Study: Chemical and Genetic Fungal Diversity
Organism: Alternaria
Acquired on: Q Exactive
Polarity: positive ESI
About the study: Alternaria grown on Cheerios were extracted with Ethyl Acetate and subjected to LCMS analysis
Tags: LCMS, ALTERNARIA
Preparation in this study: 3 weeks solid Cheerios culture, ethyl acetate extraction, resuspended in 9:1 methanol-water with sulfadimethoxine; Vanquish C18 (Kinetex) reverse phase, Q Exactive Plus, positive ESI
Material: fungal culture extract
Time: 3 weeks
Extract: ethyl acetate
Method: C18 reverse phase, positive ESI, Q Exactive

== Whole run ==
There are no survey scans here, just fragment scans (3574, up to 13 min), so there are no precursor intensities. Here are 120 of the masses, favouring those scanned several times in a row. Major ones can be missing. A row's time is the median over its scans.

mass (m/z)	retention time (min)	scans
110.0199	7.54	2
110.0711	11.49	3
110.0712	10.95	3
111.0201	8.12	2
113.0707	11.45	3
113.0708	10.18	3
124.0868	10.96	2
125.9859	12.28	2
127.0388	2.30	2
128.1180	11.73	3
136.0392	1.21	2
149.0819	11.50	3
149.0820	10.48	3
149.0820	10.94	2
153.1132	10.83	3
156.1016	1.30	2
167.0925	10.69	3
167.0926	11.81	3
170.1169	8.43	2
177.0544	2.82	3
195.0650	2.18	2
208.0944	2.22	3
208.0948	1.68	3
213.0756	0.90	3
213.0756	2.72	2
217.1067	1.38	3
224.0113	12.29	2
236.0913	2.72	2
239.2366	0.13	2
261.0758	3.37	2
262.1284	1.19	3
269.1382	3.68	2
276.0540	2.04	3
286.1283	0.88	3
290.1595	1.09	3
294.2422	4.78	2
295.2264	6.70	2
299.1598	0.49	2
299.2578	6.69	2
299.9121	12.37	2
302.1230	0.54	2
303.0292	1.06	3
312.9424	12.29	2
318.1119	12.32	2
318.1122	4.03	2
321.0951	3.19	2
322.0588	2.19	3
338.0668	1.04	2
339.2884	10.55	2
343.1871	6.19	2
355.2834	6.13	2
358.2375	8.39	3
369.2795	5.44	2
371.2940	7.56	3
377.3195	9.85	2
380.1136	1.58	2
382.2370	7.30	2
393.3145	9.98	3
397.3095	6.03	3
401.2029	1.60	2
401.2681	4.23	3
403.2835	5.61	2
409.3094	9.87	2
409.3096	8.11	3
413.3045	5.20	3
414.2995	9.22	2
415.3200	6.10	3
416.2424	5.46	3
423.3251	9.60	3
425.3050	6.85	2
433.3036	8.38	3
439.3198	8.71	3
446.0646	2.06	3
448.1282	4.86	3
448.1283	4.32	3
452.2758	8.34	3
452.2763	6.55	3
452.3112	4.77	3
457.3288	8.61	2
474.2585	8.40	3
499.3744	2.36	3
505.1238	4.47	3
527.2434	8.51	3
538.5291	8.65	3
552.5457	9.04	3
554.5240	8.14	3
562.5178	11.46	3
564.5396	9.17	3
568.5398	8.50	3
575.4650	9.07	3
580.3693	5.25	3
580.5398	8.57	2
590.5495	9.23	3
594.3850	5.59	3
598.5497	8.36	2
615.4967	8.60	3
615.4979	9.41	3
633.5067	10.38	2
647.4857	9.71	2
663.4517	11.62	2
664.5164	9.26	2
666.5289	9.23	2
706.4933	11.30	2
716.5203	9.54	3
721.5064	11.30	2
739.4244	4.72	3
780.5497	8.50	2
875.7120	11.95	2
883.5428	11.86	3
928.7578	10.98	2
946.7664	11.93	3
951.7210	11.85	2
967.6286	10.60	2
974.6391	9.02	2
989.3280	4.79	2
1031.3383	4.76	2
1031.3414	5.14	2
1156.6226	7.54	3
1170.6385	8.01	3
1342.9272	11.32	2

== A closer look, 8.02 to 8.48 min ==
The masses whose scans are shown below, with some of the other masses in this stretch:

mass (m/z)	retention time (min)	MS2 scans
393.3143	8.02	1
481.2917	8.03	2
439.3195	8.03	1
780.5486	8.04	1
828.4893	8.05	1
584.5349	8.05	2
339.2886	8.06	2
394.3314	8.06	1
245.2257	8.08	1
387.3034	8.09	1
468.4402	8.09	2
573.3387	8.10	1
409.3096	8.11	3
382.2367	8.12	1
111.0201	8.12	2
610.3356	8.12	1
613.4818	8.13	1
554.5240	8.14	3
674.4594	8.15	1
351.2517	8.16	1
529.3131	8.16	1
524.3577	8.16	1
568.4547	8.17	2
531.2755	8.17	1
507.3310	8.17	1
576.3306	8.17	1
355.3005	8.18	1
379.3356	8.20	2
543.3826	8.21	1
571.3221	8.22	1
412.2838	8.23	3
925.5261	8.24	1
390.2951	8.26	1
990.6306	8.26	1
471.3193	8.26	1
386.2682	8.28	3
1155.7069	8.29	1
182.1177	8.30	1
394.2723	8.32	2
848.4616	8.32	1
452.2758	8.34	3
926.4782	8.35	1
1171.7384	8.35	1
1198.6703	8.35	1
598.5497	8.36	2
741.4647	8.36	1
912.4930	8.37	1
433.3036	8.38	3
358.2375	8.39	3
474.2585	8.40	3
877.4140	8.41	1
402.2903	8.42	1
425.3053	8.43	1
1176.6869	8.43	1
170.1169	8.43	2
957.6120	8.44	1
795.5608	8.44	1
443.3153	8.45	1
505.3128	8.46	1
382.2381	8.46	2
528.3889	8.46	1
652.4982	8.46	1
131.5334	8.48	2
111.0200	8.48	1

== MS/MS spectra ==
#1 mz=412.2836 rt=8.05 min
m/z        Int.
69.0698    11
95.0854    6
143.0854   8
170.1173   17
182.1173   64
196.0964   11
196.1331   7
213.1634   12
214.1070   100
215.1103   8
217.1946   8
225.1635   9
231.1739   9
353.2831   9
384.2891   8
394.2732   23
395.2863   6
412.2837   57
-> Composition C26H38NO3+; not identified further. Likely class: Prenol lipids.
Fragment ions:
  m/z 412.2837 C26H38NO3+ precursor
  m/z 394.2732 C26H36NO2+ loss of H2O
  m/z 384.2891 C25H38NO2+ loss of CO
  m/z 353.2831 C25H37O+ loss of CHNO2
  m/z 231.1739 C16H23O+
  m/z 225.1635 C17H21+
  m/z 217.1946 C16H25+
  m/z 213.1634 C16H21+
  m/z 196.1331 C11H18NO2+
  m/z 196.0964 C10H14NO3+
  m/z 182.1173 C10H16NO2+
  m/z 170.1173 C9H16NO2+
  m/z 143.0854 C11H11+
  m/z 95.0854 C7H11+
  m/z 69.0698 C5H9+

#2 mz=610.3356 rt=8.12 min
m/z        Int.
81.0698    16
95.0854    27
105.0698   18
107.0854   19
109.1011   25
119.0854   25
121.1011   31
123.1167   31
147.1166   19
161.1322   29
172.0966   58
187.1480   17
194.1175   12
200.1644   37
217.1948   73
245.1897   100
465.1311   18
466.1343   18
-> Best ion formula, uncertain: C35H48NO8+. The call may need more than this one scan.
Fragment ions:
  m/z 245.1897 C17H25O+
  m/z 217.1948 C16H25+
  m/z 200.1644 C11H22NO2+
  m/z 194.1175 C11H16NO2+
  m/z 187.1480 C14H19+
  m/z 172.0966 C8H14NO3+
  m/z 161.1322 C12H17+
  m/z 147.1166 C11H15+
  m/z 123.1167 C9H15+
  m/z 119.0854 C9H11+
  m/z 109.1011 C8H13+
  m/z 107.0854 C8H11+
  m/z 105.0698 C8H9+
  m/z 95.0854 C7H11+
  m/z 81.0698 C6H9+

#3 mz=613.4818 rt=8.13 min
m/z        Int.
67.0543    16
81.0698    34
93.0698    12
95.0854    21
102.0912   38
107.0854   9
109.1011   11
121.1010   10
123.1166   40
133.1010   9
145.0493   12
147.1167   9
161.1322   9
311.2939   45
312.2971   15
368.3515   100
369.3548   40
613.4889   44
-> Best ion formula, uncertain: C39H65O5+. This scan alone may not settle the call.
Fragment ions:
  m/z 613.4889 C39H65O5+ precursor
  m/z 311.2939 C20H39O2+
  m/z 161.1322 C12H17+
  m/z 147.1167 C11H15+
  m/z 145.0493 C6H9O4+
  m/z 133.1010 C10H13+
  m/z 123.1166 C9H15+
  m/z 109.1011 C8H13+
  m/z 107.0854 C8H11+
  m/z 95.0854 C7H11+
  m/z 93.0698 C7H9+
  m/z 81.0698 C6H9+
  m/z 67.0543 C5H7+

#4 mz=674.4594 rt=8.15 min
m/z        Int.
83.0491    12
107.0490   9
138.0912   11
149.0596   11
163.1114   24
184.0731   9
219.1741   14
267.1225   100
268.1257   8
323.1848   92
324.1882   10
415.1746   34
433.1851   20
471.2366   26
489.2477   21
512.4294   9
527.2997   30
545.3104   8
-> [M+NH4]+ of C39H60O8, probably CC(C)(C)c1cc(CCC(=O)OCC(CO)(CO)COC(=O)CCc2cc(C(C)(C)C)c(O)c(C(C)(C)C)c2)cc(C(C)(C)C)c1O. Likely class: Benzene and substituted derivatives.
Fragment ions:
  m/z 545.3104 C31H45O8+
  m/z 512.4294 C30H58NO5+
  m/z 489.2477 C27H37O8+
  m/z 433.1851 C23H29O8+
  m/z 323.1848 C18H27O5+
  m/z 267.1225 C14H19O5+
  m/z 219.1741 C15H23O+ (*Cc1cc(C(C)(C)C)c(O)c(C(C)(C)C)c1)
  m/z 163.1114 C11H15O+
  m/z 149.0596 C9H9O2+
  m/z 107.0490 C7H7O+ hydroxybenzyl
  m/z 83.0491 C5H7O+
Candidates for C39H60O8 [M+NH4]+, with the chance of each:
  CC(C)(C)c1cc(CCC(=O)OCC(CO)(CO)COC(=O)CCc2cc(C(C)(C)C)c(O)c(C(C)(C)C)c2)cc(C(C)(C)C)c1O: 0.75
  something else: 0.25

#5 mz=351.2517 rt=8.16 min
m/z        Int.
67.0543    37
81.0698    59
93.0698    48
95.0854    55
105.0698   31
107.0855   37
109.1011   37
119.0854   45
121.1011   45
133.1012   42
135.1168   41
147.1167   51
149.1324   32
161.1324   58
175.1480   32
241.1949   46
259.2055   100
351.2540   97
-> A weak lead: MG 18:4, C21H34O4, [M+H]+.
Fragment ions:
  m/z 351.2540 C21H35O4+ precursor
  m/z 259.2055 C18H27O+ loss of C3H8O3
  m/z 241.1949 C18H25+
  m/z 175.1480 C13H19+
  m/z 161.1324 C12H17+
  m/z 149.1324 C11H17+
  m/z 147.1167 C11H15+
  m/z 135.1168 C10H15+
  m/z 133.1012 C10H13+
  m/z 119.0854 C9H11+
  m/z 109.1011 C8H13+
  m/z 107.0855 C8H11+
  m/z 105.0698 C8H9+
  m/z 95.0854 C7H11+
  m/z 93.0698 C7H9+
  m/z 81.0698 C6H9+
  m/z 67.0543 C5H7+

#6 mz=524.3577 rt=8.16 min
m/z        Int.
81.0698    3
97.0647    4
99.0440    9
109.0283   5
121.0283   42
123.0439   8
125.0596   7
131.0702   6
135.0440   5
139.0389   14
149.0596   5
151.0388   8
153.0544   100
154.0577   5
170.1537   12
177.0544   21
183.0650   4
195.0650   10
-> C29H50NO7+; most likely C29H46O7 as [M+NH4]+. No structure assigned.
Fragment ions:
  m/z 195.0650 C10H11O4+
  m/z 183.0650 C9H11O4+
  m/z 177.0544 C10H9O3+
  m/z 170.1537 C10H20NO+
  m/z 153.0544 C8H9O3+
  m/z 151.0388 C8H7O3+
  m/z 149.0596 C9H9O2+
  m/z 139.0389 C7H7O3+
  m/z 135.0440 C8H7O2+
  m/z 131.0702 C6H11O3+
  m/z 125.0596 C7H9O2+
  m/z 123.0439 C7H7O2+
  m/z 121.0283 C7H5O2+
  m/z 109.0283 C6H5O2+
  m/z 99.0440 C5H7O2+

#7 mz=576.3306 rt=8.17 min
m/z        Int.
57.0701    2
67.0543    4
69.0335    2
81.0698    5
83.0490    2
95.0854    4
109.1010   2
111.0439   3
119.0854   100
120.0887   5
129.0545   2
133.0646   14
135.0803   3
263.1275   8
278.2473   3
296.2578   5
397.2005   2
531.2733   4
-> Candidate ion formulas, none certain: C35H46NO6+, score 0.69. Under C35H46NO6+: fragments: 531.2733 C33H39O6+, 296.2578 C18H34NO2+, 263.1275 C15H19O4+, 133.0646 C9H9O+, 119.0854 C9H11+, 95.0854 C7H11+, 81.0698 C6H9+.

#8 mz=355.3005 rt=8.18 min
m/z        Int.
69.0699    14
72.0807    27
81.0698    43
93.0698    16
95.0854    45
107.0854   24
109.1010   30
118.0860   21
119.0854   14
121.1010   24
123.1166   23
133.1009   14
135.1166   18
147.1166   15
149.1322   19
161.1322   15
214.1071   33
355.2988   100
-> Best ion formula, uncertain: C25H39O+. This scan alone may not settle the call.
Fragment ions:
  m/z 355.2988 C25H39O+ precursor
  m/z 161.1322 C12H17+
  m/z 149.1322 C11H17+
  m/z 147.1166 C11H15+
  m/z 135.1166 C10H15+
  m/z 133.1009 C10H13+
  m/z 123.1166 C9H15+
  m/z 119.0854 C9H11+
  m/z 109.1010 C8H13+
  m/z 107.0854 C8H11+
  m/z 95.0854 C7H11+
  m/z 93.0698 C7H9+
  m/z 81.0698 C6H9+
  m/z 69.0699 C5H9+

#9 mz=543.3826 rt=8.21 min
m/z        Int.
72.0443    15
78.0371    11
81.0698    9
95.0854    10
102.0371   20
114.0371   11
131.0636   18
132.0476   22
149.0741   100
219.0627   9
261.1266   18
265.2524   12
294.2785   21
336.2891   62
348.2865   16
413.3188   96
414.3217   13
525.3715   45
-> C29H55N2O5S+; most likely C29H54N2O5S as [M+H]+. No structure assigned.
Fragment ions:
  m/z 525.3715 C29H53N2O4S+ loss of H2O
  m/z 413.3188 C23H45N2O2S+
  m/z 336.2891 C21H38NO2+
  m/z 294.2785 C19H36NO+
  m/z 265.2524 C18H33O+
  m/z 149.0741 C5H13N2OS+
  m/z 132.0476 C5H10NOS+
  m/z 131.0636 C5H11N2S+
  m/z 114.0371 C5H8NS+
  m/z 102.0371 C4H8NS+
  m/z 95.0854 C7H11+
  m/z 81.0698 C6H9+
  m/z 78.0371 C2H8NS+
  m/z 72.0443 C3H6NO+
Candidates for C29H54N2O5S [M+H]+, with the chance of each:
  CCCCCCCCC=CCCCCCCCC(=O)SCCNC(=O)CCNC(=O)C(O)C(C)(C)CO (in silico): 0.11
  something else: 0.89

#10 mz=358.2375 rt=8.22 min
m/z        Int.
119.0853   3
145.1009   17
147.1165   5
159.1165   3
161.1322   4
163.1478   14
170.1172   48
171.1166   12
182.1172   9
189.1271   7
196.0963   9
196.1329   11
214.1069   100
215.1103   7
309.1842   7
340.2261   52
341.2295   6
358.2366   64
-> Precursor loses H2O to 340.2261. Low-mass fragments fit 171.1166 C13H15+, 170.1172 C9H16NO2+, 163.1478 C12H19+, 145.1009 C11H13+.

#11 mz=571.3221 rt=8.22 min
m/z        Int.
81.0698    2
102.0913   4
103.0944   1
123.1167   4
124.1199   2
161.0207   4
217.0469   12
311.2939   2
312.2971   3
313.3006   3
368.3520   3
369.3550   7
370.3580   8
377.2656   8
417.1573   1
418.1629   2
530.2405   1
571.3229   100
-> C31H48NaO8+; most likely C31H48O8 as [M+Na]+. No structure assigned.
Fragment ions:
  m/z 571.3229 C31H48NaO8+ precursor
  m/z 377.2656 C21H38NaO4+
  m/z 370.3580 C27H46+•
  m/z 311.2939 C20H39O2+
  m/z 217.0469 C10H10NaO4+
  m/z 161.0207 C7H6NaO3+
  m/z 123.1167 C9H15+
  m/z 81.0698 C6H9+

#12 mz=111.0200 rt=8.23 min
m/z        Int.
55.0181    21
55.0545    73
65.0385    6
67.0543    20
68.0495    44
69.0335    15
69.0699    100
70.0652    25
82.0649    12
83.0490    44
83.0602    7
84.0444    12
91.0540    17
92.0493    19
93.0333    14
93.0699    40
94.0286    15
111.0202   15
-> Low-mass fragments fit 55.0181 C3H3O+.

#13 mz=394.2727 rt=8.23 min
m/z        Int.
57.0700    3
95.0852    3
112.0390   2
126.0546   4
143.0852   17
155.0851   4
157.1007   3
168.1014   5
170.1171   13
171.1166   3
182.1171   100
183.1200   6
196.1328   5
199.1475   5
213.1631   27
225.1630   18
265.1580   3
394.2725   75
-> Best ion formula, uncertain: C26H36NO2+.
Fragment ions:
  m/z 394.2725 C26H36NO2+ precursor
  m/z 225.1630 C17H21+
  m/z 213.1631 C16H21+
  m/z 199.1475 C15H19+
  m/z 196.1328 C11H18NO2+
  m/z 182.1171 C10H16NO2+
  m/z 170.1171 C9H16NO2+
  m/z 168.1014 C9H14NO2+
  m/z 155.0851 C12H11+
  m/z 143.0852 C11H11+

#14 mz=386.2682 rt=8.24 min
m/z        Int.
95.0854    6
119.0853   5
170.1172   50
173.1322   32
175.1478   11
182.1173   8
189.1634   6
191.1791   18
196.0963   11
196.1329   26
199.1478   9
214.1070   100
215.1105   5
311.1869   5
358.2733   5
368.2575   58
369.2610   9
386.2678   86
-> C24H36NO3+; most likely C24H35NO3 as [M+H]+. No structure assigned.
Fragment ions:
  m/z 386.2678 C24H36NO3+ precursor
  m/z 368.2575 C24H34NO2+ loss of H2O
  m/z 358.2733 C23H36NO2+ loss of CO
  m/z 199.1478 C15H19+
  m/z 196.1329 C11H18NO2+
  m/z 196.0963 C10H14NO3+
  m/z 191.1791 C14H23+
  m/z 189.1634 C14H21+
  m/z 182.1173 C10H16NO2+
  m/z 175.1478 C13H19+
  m/z 173.1322 C13H17+
  m/z 170.1172 C9H16NO2+
  m/z 119.0853 C9H11+
  m/z 95.0854 C7H11+

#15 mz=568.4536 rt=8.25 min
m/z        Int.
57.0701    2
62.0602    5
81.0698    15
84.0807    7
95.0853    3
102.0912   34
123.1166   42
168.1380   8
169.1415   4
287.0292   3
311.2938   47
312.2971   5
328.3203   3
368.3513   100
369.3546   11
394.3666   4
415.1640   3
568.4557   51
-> C33H62NO6+; most likely C33H61NO6 as [M+H]+. No structure assigned. Likely class: Fatty Acyls.
Fragment ions:
  m/z 568.4557 C33H62NO6+ precursor
  m/z 394.3666 C25H48NO2+
  m/z 368.3513 C23H46NO2+
  m/z 311.2938 C20H39O2+
  m/z 168.1380 C10H18NO+
  m/z 123.1166 C9H15+
  m/z 102.0912 C5H12NO+
  m/z 84.0807 C5H10N+
  m/z 81.0698 C6H9+
  m/z 62.0602 C2H8NO+
Candidates for C33H61NO6 [M+H]+, with the chance of each:
  CCCCCCCCCCCCCCCCCC(=O)OCCN1C(C)(C)CC(OC(=O)CCC(=O)O)CC1(C)C (in silico): 0.22
  something else: 0.78

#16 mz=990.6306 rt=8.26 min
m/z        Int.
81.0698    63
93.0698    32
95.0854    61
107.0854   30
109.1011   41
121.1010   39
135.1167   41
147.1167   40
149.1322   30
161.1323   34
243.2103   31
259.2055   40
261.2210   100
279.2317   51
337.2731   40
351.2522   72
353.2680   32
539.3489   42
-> Low-mass fragments fit 161.1323 C12H17+, 149.1322 C11H17+, 147.1167 C11H15+, 135.1167 C10H15+, 109.1011 C8H13+, 107.0854 C8H11+, 95.0854 C7H11+, 93.0698 C7H9+, 81.0698 C6H9+.

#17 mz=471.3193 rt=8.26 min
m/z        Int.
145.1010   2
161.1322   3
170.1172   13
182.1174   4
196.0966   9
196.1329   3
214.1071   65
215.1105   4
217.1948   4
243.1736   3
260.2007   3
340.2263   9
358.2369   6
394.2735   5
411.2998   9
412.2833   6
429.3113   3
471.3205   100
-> Low-mass fragments fit 170.1172 C9H16NO2+. Candidate ion formulas, none certain: C28H43N2O4+, score 0.14.

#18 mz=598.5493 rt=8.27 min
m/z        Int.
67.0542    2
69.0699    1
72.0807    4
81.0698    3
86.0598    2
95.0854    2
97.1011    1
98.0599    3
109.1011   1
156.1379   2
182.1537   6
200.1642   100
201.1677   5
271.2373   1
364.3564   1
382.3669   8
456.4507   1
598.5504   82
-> Best ion formula, uncertain: C35H72N3O4+.
Fragment ions:
  m/z 598.5504 C35H72N3O4+ precursor
  m/z 382.3669 C24H48NO2+
  m/z 200.1642 C11H22NO2+
  m/z 182.1537 C11H20NO+

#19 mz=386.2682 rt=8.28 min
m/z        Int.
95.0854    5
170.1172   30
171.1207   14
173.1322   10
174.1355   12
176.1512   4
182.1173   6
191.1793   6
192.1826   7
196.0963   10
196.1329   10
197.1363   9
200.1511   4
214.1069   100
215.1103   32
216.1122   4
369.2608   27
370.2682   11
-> Composition C24H36NO3+; not identified further. This scan alone may not settle the call. Some main peaks are unassigned, so the spectrum may be mixed.

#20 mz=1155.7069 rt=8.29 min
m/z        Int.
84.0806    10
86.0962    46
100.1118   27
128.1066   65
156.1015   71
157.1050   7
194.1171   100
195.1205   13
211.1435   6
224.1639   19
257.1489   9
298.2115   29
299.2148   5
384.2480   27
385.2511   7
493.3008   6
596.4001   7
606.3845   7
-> [M+H]+ of C59H95N9O14; a weak lead is Clavariopsin G, CCC(C)C1C(=O)N(C)C(CC(C)C)C(=O)NCC(=O)N(C)C(C(C)C)C(=O)NC(Cc2ccc(OC)cc2)C(=O)OC(C(C)C)C(=O)N2CCCCC2C(=O)N(C)C(C(C)C)C(=O)NC(C(C)C)C(=O)N(C)C(CC(=O)O)C(=O)N1C or something close to it. What was isolated is the M+1 isotope of that ion.

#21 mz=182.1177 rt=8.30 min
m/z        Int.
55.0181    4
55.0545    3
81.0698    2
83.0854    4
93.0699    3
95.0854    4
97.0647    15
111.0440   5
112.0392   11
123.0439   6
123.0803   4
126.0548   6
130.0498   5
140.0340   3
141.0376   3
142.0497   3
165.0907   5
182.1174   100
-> Composition C10H16NO2+; not identified further.
Fragment ions:
  m/z 182.1174 C10H16NO2+ precursor
  m/z 165.0907 C10H13O2+ loss of NH3
  m/z 126.0548 C6H8NO2+ loss of C4H8
  m/z 123.0803 C8H11O+ loss of C2H5NO
  m/z 123.0439 C7H7O2+ loss of C3H9N
  m/z 112.0392 C5H6NO2+ loss of C5H10
  m/z 111.0440 C6H7O2+ loss of C4H9N
  m/z 97.0647 C6H9O+ loss of C4H7NO
  m/z 95.0854 C7H11+ loss of C3H5NO2
  m/z 93.0699 C7H9+ loss of C3H7NO2
  m/z 83.0854 C6H11+ loss of C4H5NO2
  m/z 81.0698 C6H9+
  m/z 55.0545 C4H7+
  m/z 55.0181 C3H3O+

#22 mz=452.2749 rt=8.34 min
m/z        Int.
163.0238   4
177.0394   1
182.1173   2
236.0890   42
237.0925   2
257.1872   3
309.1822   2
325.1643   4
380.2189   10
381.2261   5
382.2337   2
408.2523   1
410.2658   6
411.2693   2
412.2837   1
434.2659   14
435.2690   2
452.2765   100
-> C26H39NNaO4+; most likely C26H39NO4 as [M+Na]+. No structure assigned.
Fragment ions:
  m/z 452.2765 C26H39NNaO4+ precursor
  m/z 434.2659 C26H37NNaO3+ loss of H2O
  m/z 410.2658 C24H37NNaO3+ loss of C2H2O
  m/z 381.2261 C22H32NNaO3+•
  m/z 380.2189 C22H31NNaO3+ loss of C4H8O
  m/z 325.1643 C18H24NNaO3+•
  m/z 309.1822 C19H26NaO2+
  m/z 257.1872 C16H26NaO+
  m/z 236.0890 C10H15NNaO4+
  m/z 182.1173 C10H16NO2+
  m/z 163.0238 C6H6NNaO3+•

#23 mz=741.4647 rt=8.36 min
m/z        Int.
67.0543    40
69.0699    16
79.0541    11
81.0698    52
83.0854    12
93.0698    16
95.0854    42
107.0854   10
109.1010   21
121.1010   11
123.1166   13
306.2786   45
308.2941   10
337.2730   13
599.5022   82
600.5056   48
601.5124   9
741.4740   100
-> Low-mass fragments fit 123.1166 C9H15+, 109.1010 C8H13+, 107.0854 C8H11+, 95.0854 C7H11+, 93.0698 C7H9+, 83.0854 C6H11+, 81.0698 C6H9+, 79.0541 C6H7+, 69.0699 C5H9+, 67.0543 C5H7+.

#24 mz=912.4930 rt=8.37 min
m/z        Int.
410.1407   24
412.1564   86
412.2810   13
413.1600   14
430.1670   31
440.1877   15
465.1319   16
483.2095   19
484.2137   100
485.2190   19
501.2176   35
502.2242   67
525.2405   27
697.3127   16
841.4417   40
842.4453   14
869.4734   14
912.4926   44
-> Not annotated.

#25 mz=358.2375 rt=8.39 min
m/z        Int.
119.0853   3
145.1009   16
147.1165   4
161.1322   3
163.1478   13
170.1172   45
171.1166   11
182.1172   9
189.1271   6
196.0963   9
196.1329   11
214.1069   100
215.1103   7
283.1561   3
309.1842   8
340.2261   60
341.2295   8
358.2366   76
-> Precursor loses H2O to 340.2261. Low-mass fragments fit 171.1166 C13H15+, 170.1172 C9H16NO2+, 163.1478 C12H19+, 145.1009 C11H13+.

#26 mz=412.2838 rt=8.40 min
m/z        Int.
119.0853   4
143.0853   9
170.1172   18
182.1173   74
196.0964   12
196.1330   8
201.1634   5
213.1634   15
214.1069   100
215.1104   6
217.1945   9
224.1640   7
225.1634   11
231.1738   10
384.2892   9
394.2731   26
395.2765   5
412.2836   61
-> Composition C26H38NO3+; not identified further. Likely class: Prenol lipids.
Fragment ions:
  m/z 412.2836 C26H38NO3+ precursor
  m/z 394.2731 C26H36NO2+ loss of H2O
  m/z 384.2892 C25H38NO2+ loss of CO
  m/z 231.1738 C16H23O+
  m/z 225.1634 C17H21+
  m/z 224.1640 C13H22NO2+
  m/z 217.1945 C16H25+
  m/z 213.1634 C16H21+
  m/z 201.1634 C15H21+
  m/z 196.1330 C11H18NO2+
  m/z 196.0964 C10H14NO3+
  m/z 182.1173 C10H16NO2+
  m/z 170.1172 C9H16NO2+
  m/z 143.0853 C11H11+
  m/z 119.0853 C9H11+

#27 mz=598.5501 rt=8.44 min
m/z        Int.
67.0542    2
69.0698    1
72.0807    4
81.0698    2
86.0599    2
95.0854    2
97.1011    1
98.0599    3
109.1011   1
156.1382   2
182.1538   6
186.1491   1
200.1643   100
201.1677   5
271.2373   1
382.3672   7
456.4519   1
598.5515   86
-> Best ion formula, uncertain: C35H72N3O4+.
Fragment ions:
  m/z 598.5515 C35H72N3O4+ precursor
  m/z 382.3672 C24H48NO2+
  m/z 200.1643 C11H22NO2+
  m/z 182.1538 C11H20NO+

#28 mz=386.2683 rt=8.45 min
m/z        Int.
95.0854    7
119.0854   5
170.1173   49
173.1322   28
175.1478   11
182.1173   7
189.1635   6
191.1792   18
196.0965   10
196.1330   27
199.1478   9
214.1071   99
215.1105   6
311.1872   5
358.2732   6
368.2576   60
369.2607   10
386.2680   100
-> C24H36NO3+; most likely C24H35NO3 as [M+H]+. No structure assigned.
Fragment ions:
  m/z 386.2680 C24H36NO3+ precursor
  m/z 368.2576 C24H34NO2+ loss of H2O
  m/z 358.2732 C23H36NO2+ loss of CO
  m/z 199.1478 C15H19+
  m/z 196.1330 C11H18NO2+
  m/z 196.0965 C10H14NO3+
  m/z 191.1792 C14H23+
  m/z 189.1635 C14H21+
  m/z 182.1173 C10H16NO2+
  m/z 175.1478 C13H19+
  m/z 173.1322 C13H17+
  m/z 170.1173 C9H16NO2+
  m/z 119.0854 C9H11+
  m/z 95.0854 C7H11+

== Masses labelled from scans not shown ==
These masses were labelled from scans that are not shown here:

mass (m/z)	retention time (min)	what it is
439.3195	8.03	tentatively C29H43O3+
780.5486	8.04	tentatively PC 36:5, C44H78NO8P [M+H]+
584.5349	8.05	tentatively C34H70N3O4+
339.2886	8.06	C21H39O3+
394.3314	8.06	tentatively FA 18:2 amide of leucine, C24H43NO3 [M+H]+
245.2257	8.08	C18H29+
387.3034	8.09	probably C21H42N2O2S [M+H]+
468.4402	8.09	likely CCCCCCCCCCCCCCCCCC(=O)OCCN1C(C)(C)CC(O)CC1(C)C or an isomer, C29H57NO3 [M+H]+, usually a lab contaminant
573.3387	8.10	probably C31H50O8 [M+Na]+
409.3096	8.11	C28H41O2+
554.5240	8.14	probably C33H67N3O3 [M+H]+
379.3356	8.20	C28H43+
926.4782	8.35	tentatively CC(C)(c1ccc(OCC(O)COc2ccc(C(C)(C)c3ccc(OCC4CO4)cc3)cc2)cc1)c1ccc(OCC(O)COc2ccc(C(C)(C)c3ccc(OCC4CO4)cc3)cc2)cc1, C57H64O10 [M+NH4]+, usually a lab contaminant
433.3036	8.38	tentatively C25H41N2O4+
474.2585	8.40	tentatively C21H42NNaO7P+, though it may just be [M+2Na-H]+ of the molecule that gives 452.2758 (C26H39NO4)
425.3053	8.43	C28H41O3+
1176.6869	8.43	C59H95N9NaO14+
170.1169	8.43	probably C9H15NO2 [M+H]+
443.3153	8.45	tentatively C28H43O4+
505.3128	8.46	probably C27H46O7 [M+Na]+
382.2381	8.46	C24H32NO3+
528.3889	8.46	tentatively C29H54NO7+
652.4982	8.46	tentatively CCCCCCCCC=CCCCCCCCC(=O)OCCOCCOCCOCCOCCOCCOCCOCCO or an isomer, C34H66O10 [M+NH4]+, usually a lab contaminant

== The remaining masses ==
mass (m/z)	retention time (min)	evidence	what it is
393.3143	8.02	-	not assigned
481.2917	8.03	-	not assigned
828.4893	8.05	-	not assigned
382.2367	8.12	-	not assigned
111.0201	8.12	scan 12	not assigned
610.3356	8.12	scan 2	tentatively C35H48NO8+
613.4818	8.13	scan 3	tentatively C39H65O5+
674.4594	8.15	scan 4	likely CC(C)(C)c1cc(CCC(=O)OCC(CO)(CO)COC(=O)CCc2cc(C(C)(C)C)c(O)c(C(C)(C)C)c2)cc(C(C)(C)C)c1O, C39H60O8 [M+NH4]+, usually a lab contaminant
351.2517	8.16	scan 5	tentatively MG 18:4, C21H34O4 [M+H]+
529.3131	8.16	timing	probably [M+Na]+ of the molecule that gives 524.3577 (C29H46O7)
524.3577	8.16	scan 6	probably C29H46O7 [M+NH4]+
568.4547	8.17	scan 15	probably C33H61NO6 [M+H]+
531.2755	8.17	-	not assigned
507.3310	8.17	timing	probably [M+H]+ of the molecule that gives 524.3577 (C29H46O7)
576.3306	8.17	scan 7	not assigned
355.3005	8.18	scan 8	tentatively C25H39O+
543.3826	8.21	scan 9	probably C29H54N2O5S [M+H]+
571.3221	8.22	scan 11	probably C31H48O8 [M+Na]+
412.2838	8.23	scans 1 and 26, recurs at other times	C26H38NO3+ (perhaps background, or a peak's tail)
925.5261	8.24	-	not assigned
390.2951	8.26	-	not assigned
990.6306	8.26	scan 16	not assigned
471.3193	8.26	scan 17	not assigned
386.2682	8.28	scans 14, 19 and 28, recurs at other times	probably C24H35NO3 [M+H]+ (perhaps background, or a peak's tail)
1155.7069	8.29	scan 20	perhaps an isotope peak of C59H96N9O14+
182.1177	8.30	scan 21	C10H16NO2+
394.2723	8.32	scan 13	tentatively C26H36NO2+
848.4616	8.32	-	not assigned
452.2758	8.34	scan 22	probably C26H39NO4 [M+Na]+
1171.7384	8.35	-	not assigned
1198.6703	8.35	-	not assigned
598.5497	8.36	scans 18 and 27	tentatively C35H72N3O4+
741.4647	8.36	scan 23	not assigned
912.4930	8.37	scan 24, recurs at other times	not assigned (perhaps background, or a peak's tail)
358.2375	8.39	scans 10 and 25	not assigned
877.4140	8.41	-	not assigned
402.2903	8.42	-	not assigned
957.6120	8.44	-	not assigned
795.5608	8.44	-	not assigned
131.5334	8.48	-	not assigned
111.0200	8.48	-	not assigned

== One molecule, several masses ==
- At 8.16 min, 3 masses probably come from one molecule, C29H46O7: 524.3577 [M+NH4]+, 507.3310 [M+H]+ and 529.3131 [M+Na]+.